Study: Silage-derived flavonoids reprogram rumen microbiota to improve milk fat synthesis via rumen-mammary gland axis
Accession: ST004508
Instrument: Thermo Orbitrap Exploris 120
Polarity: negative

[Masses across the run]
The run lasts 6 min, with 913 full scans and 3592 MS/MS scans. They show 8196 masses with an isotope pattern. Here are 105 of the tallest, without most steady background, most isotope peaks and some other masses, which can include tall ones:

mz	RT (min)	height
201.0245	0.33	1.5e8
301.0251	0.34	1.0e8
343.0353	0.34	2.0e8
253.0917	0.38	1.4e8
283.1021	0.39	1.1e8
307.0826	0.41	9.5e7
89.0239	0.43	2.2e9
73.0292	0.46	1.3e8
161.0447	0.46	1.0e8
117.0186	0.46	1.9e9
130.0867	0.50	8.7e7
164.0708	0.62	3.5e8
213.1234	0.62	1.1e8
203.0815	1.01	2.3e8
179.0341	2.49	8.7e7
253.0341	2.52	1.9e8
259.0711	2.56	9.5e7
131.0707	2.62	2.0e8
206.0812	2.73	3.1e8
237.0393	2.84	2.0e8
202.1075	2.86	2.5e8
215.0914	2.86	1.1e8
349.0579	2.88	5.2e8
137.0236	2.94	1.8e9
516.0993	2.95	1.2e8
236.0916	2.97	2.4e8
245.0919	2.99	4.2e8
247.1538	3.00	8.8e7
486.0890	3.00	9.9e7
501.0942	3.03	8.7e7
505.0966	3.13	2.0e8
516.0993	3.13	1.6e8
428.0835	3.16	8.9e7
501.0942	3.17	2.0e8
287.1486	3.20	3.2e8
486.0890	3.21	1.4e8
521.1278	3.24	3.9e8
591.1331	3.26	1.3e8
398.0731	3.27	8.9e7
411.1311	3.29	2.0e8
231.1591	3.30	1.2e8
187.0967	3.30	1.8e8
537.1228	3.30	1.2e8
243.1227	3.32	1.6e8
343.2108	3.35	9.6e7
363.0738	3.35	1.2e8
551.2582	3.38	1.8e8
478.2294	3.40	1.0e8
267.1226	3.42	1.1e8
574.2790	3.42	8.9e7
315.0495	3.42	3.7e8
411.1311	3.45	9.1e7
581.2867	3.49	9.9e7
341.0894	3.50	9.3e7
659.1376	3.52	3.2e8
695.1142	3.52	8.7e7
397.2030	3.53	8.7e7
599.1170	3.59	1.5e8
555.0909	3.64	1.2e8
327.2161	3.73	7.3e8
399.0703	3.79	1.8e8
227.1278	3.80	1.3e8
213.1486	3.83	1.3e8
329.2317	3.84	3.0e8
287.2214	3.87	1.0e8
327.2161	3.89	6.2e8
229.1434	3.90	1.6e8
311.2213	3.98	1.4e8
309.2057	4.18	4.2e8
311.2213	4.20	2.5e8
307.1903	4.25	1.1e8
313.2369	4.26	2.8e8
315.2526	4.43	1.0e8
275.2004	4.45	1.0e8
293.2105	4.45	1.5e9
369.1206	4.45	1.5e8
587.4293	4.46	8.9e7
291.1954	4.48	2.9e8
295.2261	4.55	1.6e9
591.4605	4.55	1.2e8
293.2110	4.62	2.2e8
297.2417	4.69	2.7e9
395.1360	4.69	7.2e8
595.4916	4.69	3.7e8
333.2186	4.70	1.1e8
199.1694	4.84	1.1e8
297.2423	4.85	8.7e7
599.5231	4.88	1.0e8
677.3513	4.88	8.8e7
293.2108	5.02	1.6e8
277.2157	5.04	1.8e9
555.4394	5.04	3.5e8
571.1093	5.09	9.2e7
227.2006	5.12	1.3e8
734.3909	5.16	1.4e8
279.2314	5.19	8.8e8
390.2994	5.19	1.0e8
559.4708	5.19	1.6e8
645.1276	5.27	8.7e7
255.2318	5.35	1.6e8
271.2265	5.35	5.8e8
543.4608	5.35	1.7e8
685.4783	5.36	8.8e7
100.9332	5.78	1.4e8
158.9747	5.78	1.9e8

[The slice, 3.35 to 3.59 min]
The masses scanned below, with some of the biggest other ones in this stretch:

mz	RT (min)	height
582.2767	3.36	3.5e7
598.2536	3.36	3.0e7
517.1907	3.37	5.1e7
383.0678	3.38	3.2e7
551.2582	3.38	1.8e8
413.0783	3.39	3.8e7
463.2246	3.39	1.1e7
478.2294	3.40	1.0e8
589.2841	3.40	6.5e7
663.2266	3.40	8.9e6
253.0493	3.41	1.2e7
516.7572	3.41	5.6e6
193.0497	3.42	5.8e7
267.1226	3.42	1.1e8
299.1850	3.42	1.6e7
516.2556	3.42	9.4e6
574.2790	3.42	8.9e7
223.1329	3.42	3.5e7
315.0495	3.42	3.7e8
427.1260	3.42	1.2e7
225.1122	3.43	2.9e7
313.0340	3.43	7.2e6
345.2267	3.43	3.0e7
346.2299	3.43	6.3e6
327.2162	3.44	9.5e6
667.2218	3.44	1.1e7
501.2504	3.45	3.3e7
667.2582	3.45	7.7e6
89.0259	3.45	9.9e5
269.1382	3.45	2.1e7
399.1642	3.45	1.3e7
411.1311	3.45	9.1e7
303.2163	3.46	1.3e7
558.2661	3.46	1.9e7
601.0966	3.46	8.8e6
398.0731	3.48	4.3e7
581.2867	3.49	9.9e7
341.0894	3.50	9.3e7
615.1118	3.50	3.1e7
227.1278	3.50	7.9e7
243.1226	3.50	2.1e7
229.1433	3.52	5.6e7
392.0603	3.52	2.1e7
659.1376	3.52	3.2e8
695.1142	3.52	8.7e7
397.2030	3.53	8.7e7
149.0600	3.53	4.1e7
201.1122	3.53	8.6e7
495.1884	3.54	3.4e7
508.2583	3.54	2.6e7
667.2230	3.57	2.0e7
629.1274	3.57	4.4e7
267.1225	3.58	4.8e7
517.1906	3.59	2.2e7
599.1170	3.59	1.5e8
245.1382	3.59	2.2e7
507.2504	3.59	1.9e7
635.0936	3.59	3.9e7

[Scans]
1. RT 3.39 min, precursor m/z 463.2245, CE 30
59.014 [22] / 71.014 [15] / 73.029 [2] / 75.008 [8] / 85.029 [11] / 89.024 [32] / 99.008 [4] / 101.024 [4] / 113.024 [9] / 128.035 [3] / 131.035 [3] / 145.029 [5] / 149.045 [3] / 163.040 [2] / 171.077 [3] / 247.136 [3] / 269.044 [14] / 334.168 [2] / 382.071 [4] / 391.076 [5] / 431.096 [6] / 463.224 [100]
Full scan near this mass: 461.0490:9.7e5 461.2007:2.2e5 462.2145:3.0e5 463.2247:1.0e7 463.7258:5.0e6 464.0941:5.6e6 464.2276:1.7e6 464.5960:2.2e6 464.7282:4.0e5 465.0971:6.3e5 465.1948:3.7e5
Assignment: Likely multiply charged ion. Another ion of the same compound would help confirm this.

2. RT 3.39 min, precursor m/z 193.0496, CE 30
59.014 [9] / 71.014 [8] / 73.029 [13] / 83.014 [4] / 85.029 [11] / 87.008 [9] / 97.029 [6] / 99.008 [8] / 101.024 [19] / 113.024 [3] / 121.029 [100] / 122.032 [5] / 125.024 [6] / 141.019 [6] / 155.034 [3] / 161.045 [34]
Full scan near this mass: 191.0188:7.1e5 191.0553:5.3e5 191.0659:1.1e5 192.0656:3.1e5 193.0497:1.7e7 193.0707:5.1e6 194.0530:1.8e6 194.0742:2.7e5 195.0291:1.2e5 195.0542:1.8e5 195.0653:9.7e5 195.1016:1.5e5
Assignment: C10H9O4-; most likely C10H10O4 as [M-H]-. No structure assigned.
Peaks:
  141.019 = C6H5O4- (loss of C4H4)
  125.024 = C6H5O3- (loss of C4H4O)
  121.029 = C7H5O2- (loss of C3H4O2)
  101.024 = C4H5O3- (loss of C6H4O)
  99.008 = C4H3O3- (loss of C6H6O)
  97.029 = C5H5O2- (loss of C5H4O2)
  87.008 = C3H3O3-
  85.029 = C4H5O2-
  83.014 = C4H3O2-
  73.029 = C3H5O2-
  71.014 = C3H3O2-
  59.014 = C2H3O2-

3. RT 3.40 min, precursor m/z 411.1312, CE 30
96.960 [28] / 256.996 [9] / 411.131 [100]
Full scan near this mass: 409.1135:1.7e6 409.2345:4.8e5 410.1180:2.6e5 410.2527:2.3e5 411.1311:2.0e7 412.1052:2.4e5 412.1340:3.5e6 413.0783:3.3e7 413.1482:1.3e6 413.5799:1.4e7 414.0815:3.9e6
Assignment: C16H27O10S-; most likely C16H28O10S as [M-H]-. No structure assigned.
Peaks:
  411.131 = precursor
  256.996 = C6H9O9S-
  96.960 = HO4S-

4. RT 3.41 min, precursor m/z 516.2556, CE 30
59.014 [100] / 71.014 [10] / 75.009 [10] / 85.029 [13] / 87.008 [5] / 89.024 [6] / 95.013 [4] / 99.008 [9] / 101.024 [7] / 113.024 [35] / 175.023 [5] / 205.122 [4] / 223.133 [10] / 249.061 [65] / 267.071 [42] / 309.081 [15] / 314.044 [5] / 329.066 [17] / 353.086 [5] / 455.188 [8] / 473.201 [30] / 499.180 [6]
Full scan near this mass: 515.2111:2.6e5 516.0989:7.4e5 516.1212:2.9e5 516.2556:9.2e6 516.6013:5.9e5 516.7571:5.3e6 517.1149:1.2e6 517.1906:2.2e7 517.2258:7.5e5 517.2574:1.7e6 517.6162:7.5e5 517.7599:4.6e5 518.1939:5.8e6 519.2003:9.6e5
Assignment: Likely multiply charged ion. Another ion of the same compound would help confirm this.

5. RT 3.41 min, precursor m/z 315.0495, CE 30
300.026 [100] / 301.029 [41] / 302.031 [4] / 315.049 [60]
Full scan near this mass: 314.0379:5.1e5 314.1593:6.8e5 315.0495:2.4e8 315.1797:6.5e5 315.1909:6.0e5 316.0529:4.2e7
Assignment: Likely Isorhamnetin, COc1cc(-c2oc3cc(O)cc(O)c3c(=O)c2O)ccc1O or a close isomer (C16H12O7, [M-H]-). Class: Flavonoids.
Peaks:
  315.049 = precursor
  300.026 = C15H8O7-•
Possible structures for C16H12O7 [M-H]- (probability):
  Isorhamnetin, COc1cc(-c2oc3cc(O)cc(O)c3c(=O)c2O)ccc1O: 0.29
  Tamarixetin, COc1ccc(-c2oc3cc(O)cc(O)c3c(=O)c2O)cc1O: 0.14
  3-O-methylquercetin, COc1c(-c2ccc(O)c(O)c2)oc2cc(O)cc(O)c2c1=O: 0.03
  not listed: 0.54

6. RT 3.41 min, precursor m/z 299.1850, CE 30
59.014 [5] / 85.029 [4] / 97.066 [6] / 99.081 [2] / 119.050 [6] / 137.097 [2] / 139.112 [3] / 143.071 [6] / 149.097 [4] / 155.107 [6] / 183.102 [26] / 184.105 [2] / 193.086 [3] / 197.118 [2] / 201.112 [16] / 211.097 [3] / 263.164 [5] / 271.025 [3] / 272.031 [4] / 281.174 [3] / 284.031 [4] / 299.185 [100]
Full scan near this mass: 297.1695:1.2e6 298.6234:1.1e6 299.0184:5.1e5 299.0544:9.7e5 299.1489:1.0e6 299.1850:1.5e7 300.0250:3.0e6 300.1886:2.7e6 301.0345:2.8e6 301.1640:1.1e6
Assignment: The ion is C16H27O5-. Class: Fatty Acyls.
Peaks:
  299.185 = precursor
  281.174 = C16H25O4- (loss of H2O)
  263.164 = C16H23O3- (loss of 2 H2O)
  211.097 = C11H15O4- (loss of C5H12O)
  201.112 = C10H17O4- (loss of C6H10O)
  197.118 = C11H17O3-
  183.102 = C10H15O3-
  155.107 = C9H15O2-
  149.097 = C10H13O-
  143.071 = C7H11O3-
  139.112 = C9H15O-
  137.097 = C9H13O-
  119.050 = C8H7O-
  99.081 = C6H11O-
  97.066 = C6H9O-
  85.029 = C4H5O2-
  59.014 = C2H3O2-

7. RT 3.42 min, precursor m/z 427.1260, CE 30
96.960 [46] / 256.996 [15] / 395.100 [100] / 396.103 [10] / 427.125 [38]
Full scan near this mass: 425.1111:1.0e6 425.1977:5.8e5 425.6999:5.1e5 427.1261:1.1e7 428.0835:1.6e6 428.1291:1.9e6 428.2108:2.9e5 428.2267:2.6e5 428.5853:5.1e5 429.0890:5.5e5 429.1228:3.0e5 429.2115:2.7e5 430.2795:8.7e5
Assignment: Tentative composition C16H27O11S-. Another ion of the same compound would help confirm this.
Peaks:
  427.125 = precursor
  395.100 = C15H23O10S- (loss of CH4O)
  256.996 = C6H9O9S-
  96.960 = HO4S-

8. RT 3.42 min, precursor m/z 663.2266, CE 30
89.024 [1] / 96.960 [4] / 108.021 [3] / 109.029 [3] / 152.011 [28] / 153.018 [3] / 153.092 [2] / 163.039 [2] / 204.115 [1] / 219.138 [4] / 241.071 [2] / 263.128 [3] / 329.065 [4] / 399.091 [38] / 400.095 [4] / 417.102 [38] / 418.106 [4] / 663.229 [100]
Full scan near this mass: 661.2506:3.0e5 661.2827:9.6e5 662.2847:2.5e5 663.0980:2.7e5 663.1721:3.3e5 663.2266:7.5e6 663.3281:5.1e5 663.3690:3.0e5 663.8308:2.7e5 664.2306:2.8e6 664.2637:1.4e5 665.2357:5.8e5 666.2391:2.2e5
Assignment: C32H39O15-; most likely C32H40O15 as [M-H]-. No structure assigned.
Peaks:
  663.229 = precursor
  417.102 = C17H21O12-
  399.091 = C17H19O11-
  329.065 = C17H13O7-
  263.128 = C15H19O4-
  241.071 = C11H13O6-
  219.138 = C14H19O2-
  163.039 = C9H7O3-
  153.092 = C9H13O2-
  153.018 = C7H5O4-
  152.011 = C7H4O4-•
  109.029 = C6H5O2-

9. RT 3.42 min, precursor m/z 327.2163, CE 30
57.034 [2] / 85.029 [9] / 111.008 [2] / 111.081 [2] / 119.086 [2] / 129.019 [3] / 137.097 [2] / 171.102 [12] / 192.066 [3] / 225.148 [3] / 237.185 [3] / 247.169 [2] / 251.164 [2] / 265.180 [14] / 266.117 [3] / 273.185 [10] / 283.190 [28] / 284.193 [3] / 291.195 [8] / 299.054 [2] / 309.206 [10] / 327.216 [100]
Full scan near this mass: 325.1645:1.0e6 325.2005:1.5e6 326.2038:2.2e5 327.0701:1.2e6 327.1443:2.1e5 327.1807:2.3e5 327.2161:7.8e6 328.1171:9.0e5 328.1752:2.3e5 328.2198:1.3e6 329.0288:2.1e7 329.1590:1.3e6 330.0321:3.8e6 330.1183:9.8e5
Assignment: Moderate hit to 9-epi-9-F1t-PhytoP, C(CCCCCCC(O)C=CC1C(O)CC(O)C1CC)C(=O)O; C18H32O5 as [M-H]-. The formula is firmer than the structure. Chain isomers are possible.
Peaks:
  327.216 = precursor
  309.206 = C18H29O4- (loss of H2O)
  291.195 = C18H27O3- (loss of 2 H2O)
  283.190 = C16H27O4- (loss of C2H4O)
  273.185 = C18H25O2- (loss of 3 H2O)
  265.180 = C16H25O3- (loss of C2H6O2)
  247.169 = C16H23O2-
  237.185 = C15H25O2- (loss of C3H6O3)
  171.102 = C9H15O3-
  137.097 = C9H13O-
  119.086 = C9H11-
  111.081 = C7H11O-

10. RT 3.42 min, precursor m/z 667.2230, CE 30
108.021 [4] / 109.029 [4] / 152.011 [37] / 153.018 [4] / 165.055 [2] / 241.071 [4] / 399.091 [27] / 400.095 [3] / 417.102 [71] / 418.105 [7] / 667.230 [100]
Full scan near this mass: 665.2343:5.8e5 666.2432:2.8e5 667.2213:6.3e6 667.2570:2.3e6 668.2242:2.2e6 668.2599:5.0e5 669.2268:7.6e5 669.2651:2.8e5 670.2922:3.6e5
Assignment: By mass alone: 109.029 C6H5O2-. Candidate ion formulas, none certain: C32H35N4O12- 0.18.

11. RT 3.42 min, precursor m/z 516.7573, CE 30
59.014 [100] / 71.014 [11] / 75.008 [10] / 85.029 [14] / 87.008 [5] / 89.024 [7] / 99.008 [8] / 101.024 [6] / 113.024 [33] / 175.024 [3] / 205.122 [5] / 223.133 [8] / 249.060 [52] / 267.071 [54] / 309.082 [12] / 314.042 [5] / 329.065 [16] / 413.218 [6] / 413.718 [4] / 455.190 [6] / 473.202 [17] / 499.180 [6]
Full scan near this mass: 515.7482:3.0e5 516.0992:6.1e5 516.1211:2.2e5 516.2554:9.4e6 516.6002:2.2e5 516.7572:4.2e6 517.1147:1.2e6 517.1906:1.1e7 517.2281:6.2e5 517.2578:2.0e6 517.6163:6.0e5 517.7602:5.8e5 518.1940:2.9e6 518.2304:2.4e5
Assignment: By mass alone: 113.024 C5H5O3-, 101.024 C4H5O3-, 99.008 C4H3O3-, 89.024 C3H5O3-, 85.029 C4H5O2-, 75.008 C2H3O3-, 71.014 C3H3O2-, 59.014 C2H3O2-. Commonly read as 113.024 (hexuronic acid or hexose fragment), though other structures fit. The spectrum may be mixed.

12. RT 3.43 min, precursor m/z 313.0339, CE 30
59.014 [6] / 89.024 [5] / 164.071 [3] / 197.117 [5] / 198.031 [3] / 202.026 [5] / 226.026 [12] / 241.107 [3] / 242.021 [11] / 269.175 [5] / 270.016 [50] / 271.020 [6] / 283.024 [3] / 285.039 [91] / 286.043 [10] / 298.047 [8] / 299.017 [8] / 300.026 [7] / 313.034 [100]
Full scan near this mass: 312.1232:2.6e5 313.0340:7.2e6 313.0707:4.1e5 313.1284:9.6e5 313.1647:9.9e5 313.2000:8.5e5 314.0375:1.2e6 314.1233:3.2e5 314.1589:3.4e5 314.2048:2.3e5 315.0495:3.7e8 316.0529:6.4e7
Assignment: C16H9O7-; most likely C16H10O7 as [M-H]-. No structure assigned.
Peaks:
  313.034 = precursor
  285.039 = C15H9O6- (loss of CO)

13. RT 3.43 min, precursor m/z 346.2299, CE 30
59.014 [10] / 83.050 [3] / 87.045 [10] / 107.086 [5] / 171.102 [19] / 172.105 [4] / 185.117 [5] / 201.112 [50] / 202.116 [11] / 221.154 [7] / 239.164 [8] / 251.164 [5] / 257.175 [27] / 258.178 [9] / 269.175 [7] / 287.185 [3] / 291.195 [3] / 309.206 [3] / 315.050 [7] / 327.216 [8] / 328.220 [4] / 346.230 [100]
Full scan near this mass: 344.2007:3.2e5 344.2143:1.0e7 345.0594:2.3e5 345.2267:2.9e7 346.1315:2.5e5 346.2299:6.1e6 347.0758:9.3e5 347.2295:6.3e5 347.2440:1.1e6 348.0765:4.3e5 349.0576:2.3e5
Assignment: C18H33O6-; most likely C18H34O6 as [M-H]-. No structure assigned. The selected precursor is its M+1 isotope peak.

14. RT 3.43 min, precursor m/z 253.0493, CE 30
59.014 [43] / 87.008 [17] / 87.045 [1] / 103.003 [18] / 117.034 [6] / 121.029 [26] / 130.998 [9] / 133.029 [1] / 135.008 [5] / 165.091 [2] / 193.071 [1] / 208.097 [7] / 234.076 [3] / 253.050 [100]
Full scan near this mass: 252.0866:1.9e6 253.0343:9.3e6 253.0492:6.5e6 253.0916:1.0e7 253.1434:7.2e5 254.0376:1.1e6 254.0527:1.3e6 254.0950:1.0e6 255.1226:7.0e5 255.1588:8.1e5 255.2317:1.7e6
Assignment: The ion is C15H9O4-. Class: Flavonoids. The spectrum may be mixed.
Peaks:
  253.050 = precursor
  121.029 = C7H5O2-
  117.034 = C8H5O-
  103.003 = C3H3O4-
  87.008 = C3H3O3-

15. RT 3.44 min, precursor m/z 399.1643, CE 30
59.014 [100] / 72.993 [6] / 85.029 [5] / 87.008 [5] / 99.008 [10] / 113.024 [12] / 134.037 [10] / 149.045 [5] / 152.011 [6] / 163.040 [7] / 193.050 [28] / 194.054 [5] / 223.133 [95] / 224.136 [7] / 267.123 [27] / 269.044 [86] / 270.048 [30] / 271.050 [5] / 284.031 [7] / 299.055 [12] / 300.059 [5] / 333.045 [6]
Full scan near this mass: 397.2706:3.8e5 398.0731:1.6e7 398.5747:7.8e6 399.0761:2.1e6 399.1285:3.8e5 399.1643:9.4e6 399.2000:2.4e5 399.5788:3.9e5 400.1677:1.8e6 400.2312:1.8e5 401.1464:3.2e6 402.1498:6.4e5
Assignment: Tentative composition C19H27O9-. The spectrum may be mixed.
Peaks:
  267.123 = C14H19O5-
  223.133 = C13H19O3-
  193.050 = C10H9O4-
  163.040 = C9H7O3-
  149.045 = C5H9O5-
  134.037 = C8H6O2-•
  113.024 = C5H5O3-
  99.008 = C4H3O3-
  87.008 = C3H3O3-
  85.029 = C4H5O2-
  72.993 = C2HO3-
  59.014 = C2H3O2-

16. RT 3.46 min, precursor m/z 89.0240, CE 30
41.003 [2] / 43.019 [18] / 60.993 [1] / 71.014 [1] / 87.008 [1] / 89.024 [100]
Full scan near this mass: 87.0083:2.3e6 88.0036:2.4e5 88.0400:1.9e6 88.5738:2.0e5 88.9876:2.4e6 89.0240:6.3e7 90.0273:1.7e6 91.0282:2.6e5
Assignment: The ion is C3H5O3-.
Peaks:
  89.024 = precursor
  71.014 = C3H3O2- (loss of H2O)
  43.019 = C2H3O- (loss of CH2O2)
  41.003 = C2HO- (loss of CH4O2)

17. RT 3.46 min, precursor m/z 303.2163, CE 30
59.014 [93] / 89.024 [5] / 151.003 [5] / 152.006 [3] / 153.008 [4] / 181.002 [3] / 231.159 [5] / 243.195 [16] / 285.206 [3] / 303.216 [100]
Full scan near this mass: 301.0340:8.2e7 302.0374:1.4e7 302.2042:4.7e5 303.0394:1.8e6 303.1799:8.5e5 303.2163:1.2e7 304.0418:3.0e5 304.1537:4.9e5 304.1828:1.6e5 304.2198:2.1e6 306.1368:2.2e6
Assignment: The ion is C16H31O5-.
Peaks:
  303.216 = precursor
  243.195 = C14H27O3- (loss of C2H4O2)
  231.159 = C12H23O4- (loss of C4H8O)
  89.024 = C3H5O3-
  59.014 = C2H3O2-

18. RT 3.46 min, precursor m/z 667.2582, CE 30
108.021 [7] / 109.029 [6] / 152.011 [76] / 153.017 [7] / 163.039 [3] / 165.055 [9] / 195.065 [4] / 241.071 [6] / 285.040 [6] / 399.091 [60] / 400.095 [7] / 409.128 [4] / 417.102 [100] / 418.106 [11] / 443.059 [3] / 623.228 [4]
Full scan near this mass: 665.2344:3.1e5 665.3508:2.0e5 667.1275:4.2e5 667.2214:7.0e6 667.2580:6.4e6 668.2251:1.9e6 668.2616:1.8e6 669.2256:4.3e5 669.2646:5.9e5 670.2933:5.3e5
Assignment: Tentative composition C32H43O15-. The spectrum may be mixed.
Peaks:
  417.102 = C17H21O12-
  399.091 = C17H19O11-
  285.040 = C15H9O6-
  241.071 = C11H13O6-
  195.065 = C10H11O4-
  165.055 = C9H9O3-
  152.011 = C7H4O4-•
  109.029 = C6H5O2-

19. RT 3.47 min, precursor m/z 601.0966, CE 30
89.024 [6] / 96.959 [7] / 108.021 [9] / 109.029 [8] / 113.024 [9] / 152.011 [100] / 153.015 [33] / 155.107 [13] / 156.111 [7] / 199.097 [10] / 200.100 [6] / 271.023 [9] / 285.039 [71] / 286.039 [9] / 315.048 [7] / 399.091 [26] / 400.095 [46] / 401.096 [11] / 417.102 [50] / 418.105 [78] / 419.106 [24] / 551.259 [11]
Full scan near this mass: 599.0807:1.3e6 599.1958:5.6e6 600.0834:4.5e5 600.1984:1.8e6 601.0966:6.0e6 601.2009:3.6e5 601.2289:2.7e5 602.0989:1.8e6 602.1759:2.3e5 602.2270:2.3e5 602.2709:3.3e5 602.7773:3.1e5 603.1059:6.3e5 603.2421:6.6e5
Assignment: Tentative composition C31H21O13-. Another ion of the same compound would help confirm this.

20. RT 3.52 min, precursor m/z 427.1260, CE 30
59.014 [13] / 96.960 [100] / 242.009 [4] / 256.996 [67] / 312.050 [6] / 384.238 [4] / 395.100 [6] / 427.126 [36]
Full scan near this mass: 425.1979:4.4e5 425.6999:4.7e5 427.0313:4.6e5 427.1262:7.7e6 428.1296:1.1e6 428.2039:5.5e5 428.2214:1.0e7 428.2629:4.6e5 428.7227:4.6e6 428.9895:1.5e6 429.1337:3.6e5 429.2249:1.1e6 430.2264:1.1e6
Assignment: Tentative composition C16H27O11S-.
Peaks:
  427.126 = precursor
  395.100 = C15H23O10S- (loss of CH4O)
  256.996 = C6H9O9S-
  96.960 = HO4S-
  59.014 = C2H3O2-

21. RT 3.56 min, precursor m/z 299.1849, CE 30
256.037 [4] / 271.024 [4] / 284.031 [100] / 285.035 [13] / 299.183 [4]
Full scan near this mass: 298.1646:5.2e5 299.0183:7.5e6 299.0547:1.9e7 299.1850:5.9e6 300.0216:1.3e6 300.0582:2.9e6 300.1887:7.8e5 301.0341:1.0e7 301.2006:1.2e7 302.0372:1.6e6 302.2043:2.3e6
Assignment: The ion is C16H27O5-. A better scan would help confirm this. Some main peaks are unassigned, so the spectrum may be mixed. The spectrum may be mixed.

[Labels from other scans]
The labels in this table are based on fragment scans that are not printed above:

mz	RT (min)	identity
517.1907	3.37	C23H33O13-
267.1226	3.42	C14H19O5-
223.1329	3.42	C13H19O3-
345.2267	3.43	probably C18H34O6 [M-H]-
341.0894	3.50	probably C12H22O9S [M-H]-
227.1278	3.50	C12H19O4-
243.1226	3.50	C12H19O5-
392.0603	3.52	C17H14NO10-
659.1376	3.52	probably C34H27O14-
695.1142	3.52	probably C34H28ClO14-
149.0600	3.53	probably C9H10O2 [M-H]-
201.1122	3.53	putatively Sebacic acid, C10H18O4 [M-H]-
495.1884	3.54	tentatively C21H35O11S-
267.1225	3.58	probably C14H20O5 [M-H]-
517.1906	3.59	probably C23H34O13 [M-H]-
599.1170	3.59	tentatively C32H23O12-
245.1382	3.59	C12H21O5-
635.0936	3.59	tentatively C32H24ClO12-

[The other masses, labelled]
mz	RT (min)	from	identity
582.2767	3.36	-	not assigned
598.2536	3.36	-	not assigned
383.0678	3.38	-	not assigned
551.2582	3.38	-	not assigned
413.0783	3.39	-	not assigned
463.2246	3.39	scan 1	probably a multiply charged ion
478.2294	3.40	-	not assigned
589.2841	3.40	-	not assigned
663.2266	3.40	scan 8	probably C32H40O15 [M-H]-
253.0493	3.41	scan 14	C15H9O4- (the spectrum may be mixed)
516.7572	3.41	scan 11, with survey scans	probably an isotope peak of 516.2556
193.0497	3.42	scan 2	probably C10H10O4 [M-H]-
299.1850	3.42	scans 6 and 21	C16H27O5-
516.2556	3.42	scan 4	probably a multiply charged ion
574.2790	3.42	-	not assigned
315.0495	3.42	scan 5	likely Isorhamnetin or an isomer, C16H12O7 [M-H]-
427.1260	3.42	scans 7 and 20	tentatively C16H27O11S-
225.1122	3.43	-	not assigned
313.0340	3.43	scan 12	probably C16H10O7 [M-H]-
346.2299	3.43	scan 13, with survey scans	probably an isotope peak of 345.2267
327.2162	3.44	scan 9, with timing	tentatively 9-epi-9-F1t-PhytoP or an isomer, C18H32O5 [M-H]-, though it may just be [M-H-H2O]- of the molecule that gives 345.2267 (C18H34O6)
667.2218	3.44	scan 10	not assigned
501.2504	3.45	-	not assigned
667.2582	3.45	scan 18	tentatively C32H43O15- (the spectrum may be mixed)
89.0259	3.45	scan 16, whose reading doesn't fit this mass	not assigned
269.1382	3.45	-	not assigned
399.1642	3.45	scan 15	tentatively C19H27O9- (the spectrum may be mixed)
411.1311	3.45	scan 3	probably C16H28O10S [M-H]-
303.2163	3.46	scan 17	C16H31O5-
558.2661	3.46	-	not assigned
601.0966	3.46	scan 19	tentatively C31H21O13-
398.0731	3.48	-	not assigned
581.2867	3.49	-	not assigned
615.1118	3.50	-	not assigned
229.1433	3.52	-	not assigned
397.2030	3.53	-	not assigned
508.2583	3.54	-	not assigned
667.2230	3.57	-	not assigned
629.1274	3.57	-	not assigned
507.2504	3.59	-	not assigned